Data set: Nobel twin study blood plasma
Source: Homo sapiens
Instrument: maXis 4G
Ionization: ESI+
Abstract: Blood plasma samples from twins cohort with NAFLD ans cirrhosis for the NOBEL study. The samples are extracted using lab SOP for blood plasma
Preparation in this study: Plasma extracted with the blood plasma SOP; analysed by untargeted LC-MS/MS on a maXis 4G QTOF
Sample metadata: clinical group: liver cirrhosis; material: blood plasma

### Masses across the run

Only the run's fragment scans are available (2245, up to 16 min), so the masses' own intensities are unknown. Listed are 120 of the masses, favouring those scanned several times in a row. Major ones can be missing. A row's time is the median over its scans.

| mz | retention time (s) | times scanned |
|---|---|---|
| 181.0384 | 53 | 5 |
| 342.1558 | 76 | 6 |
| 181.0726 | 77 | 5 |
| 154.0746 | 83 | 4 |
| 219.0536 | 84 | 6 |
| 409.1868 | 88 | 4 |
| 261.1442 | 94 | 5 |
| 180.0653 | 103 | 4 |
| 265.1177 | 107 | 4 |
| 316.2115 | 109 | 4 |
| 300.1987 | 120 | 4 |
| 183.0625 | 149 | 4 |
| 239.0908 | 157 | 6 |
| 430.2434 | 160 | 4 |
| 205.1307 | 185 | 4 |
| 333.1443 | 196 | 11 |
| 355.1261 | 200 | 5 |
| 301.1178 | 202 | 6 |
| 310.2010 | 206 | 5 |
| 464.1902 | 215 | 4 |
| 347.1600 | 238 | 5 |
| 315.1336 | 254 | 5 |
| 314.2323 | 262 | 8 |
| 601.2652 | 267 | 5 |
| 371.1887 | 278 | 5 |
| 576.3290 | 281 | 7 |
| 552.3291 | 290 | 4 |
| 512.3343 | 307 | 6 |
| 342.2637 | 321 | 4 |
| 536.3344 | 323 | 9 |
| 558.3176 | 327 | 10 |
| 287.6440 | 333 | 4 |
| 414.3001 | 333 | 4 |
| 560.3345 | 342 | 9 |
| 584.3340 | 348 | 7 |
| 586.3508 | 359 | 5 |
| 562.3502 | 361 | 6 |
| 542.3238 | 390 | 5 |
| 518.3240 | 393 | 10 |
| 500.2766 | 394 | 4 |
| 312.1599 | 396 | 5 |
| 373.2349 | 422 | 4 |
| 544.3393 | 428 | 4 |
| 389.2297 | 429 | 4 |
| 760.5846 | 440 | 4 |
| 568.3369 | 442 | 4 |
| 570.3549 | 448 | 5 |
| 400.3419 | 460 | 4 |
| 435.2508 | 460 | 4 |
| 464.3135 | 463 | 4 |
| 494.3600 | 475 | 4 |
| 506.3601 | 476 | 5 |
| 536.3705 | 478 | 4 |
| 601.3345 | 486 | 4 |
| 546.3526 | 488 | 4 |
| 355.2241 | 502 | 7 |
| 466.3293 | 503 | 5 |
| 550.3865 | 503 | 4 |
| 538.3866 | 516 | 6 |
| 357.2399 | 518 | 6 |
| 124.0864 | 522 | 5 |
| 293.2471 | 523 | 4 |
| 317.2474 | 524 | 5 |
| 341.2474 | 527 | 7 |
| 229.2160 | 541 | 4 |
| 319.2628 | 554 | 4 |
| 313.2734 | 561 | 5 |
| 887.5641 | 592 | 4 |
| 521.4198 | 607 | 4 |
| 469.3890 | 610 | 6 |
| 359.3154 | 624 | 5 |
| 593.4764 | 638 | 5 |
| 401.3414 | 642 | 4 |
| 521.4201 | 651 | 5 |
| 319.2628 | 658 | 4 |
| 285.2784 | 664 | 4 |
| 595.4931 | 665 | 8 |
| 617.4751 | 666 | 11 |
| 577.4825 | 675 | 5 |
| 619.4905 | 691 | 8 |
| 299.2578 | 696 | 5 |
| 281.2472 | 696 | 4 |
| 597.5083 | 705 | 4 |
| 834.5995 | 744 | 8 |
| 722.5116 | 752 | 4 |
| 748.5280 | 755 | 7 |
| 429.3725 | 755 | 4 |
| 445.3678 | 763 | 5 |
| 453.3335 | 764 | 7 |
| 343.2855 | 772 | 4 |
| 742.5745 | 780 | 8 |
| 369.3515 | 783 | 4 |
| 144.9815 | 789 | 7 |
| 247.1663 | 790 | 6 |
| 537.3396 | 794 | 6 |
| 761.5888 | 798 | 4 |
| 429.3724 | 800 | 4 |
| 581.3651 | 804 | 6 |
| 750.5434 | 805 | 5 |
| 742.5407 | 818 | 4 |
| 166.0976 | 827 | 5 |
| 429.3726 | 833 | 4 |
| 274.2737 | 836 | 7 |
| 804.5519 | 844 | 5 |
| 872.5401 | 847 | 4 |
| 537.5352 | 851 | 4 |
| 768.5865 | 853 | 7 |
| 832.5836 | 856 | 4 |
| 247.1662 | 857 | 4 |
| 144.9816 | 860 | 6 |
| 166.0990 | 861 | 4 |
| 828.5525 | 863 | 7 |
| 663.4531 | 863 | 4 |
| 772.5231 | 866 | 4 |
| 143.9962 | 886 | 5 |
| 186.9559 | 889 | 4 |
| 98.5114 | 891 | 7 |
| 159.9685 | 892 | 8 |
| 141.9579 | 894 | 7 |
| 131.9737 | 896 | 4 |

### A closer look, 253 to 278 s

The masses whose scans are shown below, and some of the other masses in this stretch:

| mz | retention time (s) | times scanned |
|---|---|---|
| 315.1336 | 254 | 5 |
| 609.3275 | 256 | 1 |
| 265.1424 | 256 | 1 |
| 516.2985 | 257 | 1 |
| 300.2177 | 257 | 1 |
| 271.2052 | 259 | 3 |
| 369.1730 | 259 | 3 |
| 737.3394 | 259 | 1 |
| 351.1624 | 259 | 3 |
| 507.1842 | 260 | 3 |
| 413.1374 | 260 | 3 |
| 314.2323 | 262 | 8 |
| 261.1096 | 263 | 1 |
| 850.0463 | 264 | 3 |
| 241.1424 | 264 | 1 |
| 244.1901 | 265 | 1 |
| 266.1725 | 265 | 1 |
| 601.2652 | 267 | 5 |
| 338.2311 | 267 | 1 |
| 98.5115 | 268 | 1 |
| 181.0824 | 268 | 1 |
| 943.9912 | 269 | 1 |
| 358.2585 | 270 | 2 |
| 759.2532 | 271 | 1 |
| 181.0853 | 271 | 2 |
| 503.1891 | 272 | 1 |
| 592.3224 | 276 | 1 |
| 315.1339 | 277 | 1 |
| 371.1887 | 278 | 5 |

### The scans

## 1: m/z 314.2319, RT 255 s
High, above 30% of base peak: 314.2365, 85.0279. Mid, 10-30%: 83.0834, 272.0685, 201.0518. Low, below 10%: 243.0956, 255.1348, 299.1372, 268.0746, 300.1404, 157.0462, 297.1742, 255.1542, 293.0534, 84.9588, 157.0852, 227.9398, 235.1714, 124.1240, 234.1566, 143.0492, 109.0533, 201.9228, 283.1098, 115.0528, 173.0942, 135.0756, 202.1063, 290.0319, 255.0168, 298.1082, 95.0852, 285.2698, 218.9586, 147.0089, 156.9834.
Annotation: Small ions: 157.0852 C8H13O3+, 95.0852 C7H11+, 85.0279 C4H5O2+.

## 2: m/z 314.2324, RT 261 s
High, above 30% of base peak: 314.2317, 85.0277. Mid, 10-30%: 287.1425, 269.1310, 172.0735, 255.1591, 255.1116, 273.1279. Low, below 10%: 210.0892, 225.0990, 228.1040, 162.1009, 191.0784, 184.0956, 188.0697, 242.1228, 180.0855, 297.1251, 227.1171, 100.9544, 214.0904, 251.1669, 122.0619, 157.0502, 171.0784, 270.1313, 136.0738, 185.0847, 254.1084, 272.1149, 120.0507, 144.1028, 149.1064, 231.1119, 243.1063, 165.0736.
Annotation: Best ion formula, uncertain: C17H32NO4+.

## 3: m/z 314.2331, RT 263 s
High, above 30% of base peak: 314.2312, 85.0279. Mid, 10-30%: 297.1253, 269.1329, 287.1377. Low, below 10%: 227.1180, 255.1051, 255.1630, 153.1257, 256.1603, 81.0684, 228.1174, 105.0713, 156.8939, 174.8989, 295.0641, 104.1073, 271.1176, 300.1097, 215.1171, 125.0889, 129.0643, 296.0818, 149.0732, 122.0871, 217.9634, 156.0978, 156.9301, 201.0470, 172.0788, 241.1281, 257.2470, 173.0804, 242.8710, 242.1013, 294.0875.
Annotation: The ion is C17H32NO4+. This scan alone may not settle the call.

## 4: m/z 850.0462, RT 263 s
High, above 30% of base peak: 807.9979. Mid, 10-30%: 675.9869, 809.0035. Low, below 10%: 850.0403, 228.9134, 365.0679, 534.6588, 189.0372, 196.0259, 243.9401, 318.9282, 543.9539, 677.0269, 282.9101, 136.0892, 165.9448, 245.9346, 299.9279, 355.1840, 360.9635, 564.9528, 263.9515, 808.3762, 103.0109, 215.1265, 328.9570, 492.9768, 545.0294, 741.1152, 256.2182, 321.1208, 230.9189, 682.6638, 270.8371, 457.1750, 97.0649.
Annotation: Mass differences fit C3H6 to 807.9979. Small ions: 97.0649 C6H9O+.

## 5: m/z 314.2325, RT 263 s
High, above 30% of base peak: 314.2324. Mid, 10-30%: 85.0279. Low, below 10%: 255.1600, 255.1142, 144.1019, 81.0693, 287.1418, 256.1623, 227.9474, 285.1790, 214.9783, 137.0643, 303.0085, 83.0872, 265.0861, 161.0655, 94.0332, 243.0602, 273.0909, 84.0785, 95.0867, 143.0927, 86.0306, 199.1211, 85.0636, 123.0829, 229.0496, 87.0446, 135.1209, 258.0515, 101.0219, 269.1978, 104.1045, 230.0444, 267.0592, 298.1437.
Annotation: The ion is C17H32NO4+. Confidence 0.99. Class: Fatty Acyls.
Annotated peaks:
81.0693 C6H9+
85.0279 C4H5O2+
85.0636 C5H9O+
87.0446 C4H7O2+
101.0219 C4H5O3+
144.1019 C7H14NO2+
314.2324 C17H32NO4+ precursor

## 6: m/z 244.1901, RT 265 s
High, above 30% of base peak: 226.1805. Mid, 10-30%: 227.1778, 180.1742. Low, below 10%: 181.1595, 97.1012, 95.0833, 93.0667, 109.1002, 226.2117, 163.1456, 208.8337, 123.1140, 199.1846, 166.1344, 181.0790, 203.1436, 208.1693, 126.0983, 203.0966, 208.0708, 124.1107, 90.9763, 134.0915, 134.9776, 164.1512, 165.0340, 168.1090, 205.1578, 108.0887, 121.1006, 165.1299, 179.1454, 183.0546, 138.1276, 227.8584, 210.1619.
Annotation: C13H26NO3+; most likely C13H25NO3 as [M+H]+. No structure assigned.

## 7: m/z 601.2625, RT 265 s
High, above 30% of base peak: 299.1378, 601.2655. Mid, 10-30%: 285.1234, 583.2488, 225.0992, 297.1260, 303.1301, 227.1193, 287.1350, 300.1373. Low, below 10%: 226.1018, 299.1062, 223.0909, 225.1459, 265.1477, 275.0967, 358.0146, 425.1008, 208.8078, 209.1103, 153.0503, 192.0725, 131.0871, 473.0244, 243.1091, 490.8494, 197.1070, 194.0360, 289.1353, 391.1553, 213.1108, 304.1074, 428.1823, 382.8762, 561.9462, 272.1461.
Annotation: C33H37N4O7+; most likely C33H36N4O7 as [M+H]+. No structure assigned. Confidence 0.74. Class: Tetrapyrroles and derivatives. This scan alone may not settle the call.
Annotated peaks:
153.0503 C3H9N2O5+
197.1070 C13H13N2+
213.1108 C11H17O4+
223.0909 C7H15N2O6+
225.0992 C11H15NO4+•
226.1018 C6H16N3O6+
275.0967 C9H15N4O6+
285.1234 C16H17N2O3+
297.1260 C22H17O+
299.1062 C21H15O2+
299.1378 C17H19N2O3+
300.1373 C21H18NO+
303.1301 C13H21NO7+•
304.1074 C18H14N3O2+
425.1008 C26H17O6+
601.2655 C33H37N4O7+ precursor

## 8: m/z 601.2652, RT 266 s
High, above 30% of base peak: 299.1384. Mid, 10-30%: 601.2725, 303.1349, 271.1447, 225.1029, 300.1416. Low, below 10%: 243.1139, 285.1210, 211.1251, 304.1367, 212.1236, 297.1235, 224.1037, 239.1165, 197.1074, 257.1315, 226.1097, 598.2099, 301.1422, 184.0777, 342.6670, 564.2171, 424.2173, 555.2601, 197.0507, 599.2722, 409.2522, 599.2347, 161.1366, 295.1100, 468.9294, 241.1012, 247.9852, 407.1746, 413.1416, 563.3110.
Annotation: C33H37N4O7+; most likely C33H36N4O7 as [M+H]+. No structure assigned. Confidence 0.86.
Annotated peaks:
197.1074 C13H13N2+
212.1236 C6H18N3O5+
239.1165 C15H15N2O+
257.1315 C20H17+
285.1210 C16H17N2O3+
299.1384 C17H19N2O3+
303.1349 C19H17N3O+•

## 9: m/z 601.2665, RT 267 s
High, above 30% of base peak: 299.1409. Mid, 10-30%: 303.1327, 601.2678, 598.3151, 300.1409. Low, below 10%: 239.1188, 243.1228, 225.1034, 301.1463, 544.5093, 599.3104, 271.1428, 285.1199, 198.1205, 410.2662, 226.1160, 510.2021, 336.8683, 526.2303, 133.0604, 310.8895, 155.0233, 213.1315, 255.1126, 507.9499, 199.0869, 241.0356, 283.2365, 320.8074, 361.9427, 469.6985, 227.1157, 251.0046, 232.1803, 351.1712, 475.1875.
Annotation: C33H37N4O7+; most likely C33H36N4O7 as [M+H]+. No structure assigned. This scan alone may not settle the call. Confidence 0.76.
Annotated peaks:
133.0604 C4H9N2O3+
232.1803 C14H22N3+
243.1228 C13H15N4O+
255.1126 C15H15N2O2+
271.1428 C16H19N2O2+
299.1409 C22H19O+
300.1409 C12H20N4O5+•
303.1327 C16H19N2O4+
526.2303 C31H32N3O5+ loss of C2H5NO2
601.2678 C33H37N4O7+ precursor

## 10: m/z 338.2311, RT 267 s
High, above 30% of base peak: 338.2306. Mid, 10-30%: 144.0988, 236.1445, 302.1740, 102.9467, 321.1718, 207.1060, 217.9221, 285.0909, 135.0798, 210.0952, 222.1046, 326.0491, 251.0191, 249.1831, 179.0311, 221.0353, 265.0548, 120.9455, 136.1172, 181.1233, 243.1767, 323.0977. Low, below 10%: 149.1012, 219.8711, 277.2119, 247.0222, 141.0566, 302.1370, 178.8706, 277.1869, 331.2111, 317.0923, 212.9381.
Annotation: Best ion formula, uncertain: C19H32NO4+. This scan alone may not settle the call. Some main peaks are unassigned, so the spectrum may be mixed.

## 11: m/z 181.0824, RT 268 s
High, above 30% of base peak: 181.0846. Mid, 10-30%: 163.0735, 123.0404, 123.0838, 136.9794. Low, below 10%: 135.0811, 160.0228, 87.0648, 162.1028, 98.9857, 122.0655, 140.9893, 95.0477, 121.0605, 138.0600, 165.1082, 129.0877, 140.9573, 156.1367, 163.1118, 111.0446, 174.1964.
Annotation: Mass differences fit C2H4O2 to 121.0605.

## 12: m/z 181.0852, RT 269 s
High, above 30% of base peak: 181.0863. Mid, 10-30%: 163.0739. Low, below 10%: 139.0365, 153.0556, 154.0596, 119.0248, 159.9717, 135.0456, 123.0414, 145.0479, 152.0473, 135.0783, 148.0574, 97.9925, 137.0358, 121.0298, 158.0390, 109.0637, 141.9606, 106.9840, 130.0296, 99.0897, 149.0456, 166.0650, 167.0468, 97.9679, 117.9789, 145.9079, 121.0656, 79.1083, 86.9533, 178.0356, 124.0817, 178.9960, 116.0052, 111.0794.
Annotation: Best ion formula, uncertain: C10H13O3+.

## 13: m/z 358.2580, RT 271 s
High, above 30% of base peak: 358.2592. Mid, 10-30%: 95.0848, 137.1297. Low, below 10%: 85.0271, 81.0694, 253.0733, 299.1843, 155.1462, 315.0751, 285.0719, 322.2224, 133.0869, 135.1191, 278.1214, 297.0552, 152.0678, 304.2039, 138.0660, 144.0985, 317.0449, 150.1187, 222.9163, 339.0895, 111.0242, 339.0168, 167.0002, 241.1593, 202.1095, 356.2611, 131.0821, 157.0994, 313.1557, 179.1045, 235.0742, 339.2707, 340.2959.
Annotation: Best ion formula, uncertain: C19H36NO5+. This scan alone may not settle the call.

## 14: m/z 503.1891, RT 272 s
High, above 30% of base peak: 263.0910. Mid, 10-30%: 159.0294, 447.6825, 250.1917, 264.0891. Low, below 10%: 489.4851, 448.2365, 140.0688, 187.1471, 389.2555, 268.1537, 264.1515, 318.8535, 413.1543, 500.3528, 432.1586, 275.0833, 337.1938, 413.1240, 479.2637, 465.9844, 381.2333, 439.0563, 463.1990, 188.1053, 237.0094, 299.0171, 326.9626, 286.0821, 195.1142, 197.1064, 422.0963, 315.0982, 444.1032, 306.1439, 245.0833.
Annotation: Best ion formula, uncertain: C24H32NaO10+. This scan alone may not settle the call. Confidence 0.76.
Annotated peaks:
187.1471 C14H19+
250.1917 C16H26O2+•
263.0910 C14H15O5+
413.1543 C21H26NaO7+ loss of C3H6O3

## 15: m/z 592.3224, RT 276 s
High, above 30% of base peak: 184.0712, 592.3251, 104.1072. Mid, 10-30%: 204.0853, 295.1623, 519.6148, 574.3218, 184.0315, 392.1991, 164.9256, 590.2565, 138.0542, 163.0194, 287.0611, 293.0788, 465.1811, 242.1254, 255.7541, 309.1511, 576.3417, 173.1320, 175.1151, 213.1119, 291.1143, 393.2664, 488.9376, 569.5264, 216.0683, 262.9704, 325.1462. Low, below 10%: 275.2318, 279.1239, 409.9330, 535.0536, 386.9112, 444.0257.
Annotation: The ion is C28H51NO10P+. This scan alone may not settle the call.

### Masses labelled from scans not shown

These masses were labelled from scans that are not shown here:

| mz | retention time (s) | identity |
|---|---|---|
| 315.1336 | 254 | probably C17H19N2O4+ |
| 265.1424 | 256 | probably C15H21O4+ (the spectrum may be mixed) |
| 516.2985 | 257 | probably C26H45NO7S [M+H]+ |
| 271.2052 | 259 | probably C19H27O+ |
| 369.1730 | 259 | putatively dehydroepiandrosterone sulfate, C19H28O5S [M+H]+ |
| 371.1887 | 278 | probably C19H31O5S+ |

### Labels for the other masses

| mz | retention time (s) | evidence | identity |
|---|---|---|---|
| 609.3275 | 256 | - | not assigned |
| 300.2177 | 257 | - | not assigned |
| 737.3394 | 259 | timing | probably [2M+H]+ of the molecule that gives 369.1730 (putatively dehydroepiandrosterone sulfate) |
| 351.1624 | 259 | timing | probably [M+H-H2O]+ of the molecule that gives 369.1730 (putatively dehydroepiandrosterone sulfate) |
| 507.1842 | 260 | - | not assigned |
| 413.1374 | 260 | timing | probably [M+2Na-H]+ of the molecule that gives 369.1730 (putatively dehydroepiandrosterone sulfate) |
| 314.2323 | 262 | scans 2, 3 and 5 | tentatively C17H32NO4+ |
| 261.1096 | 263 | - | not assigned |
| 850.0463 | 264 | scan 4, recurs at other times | not assigned (perhaps background, or a peak's tail) |
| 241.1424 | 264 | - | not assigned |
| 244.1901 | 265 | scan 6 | probably C13H25NO3 [M+H]+ |
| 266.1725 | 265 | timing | probably [M+Na]+ of the molecule that gives 244.1901 (C13H25NO3) |
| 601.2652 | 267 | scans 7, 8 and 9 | probably C33H36N4O7 [M+H]+ |
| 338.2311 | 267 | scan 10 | tentatively C19H32NO4+ (the spectrum may be mixed) |
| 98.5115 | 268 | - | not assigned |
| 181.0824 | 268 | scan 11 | not assigned |
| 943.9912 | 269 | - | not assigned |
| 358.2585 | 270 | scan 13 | tentatively C19H36NO5+ |
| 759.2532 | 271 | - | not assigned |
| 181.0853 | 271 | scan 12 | tentatively C10H13O3+ |
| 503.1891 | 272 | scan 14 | tentatively C24H32NaO10+ |
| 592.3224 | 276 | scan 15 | probably C28H51NO10P+ |
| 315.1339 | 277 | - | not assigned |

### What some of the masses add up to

- At 259 s, 4 masses probably come from one molecule, putatively dehydroepiandrosterone sulfate (C19H28O5S): 369.1730 [M+H]+, 351.1624 [M+H-H2O]+, 413.1374 [M+2Na-H]+ and 737.3394 [2M+H]+.
- At 265 s, 2 masses probably come from one molecule, C13H25NO3: 244.1901 [M+H]+ and 266.1725 [M+Na]+.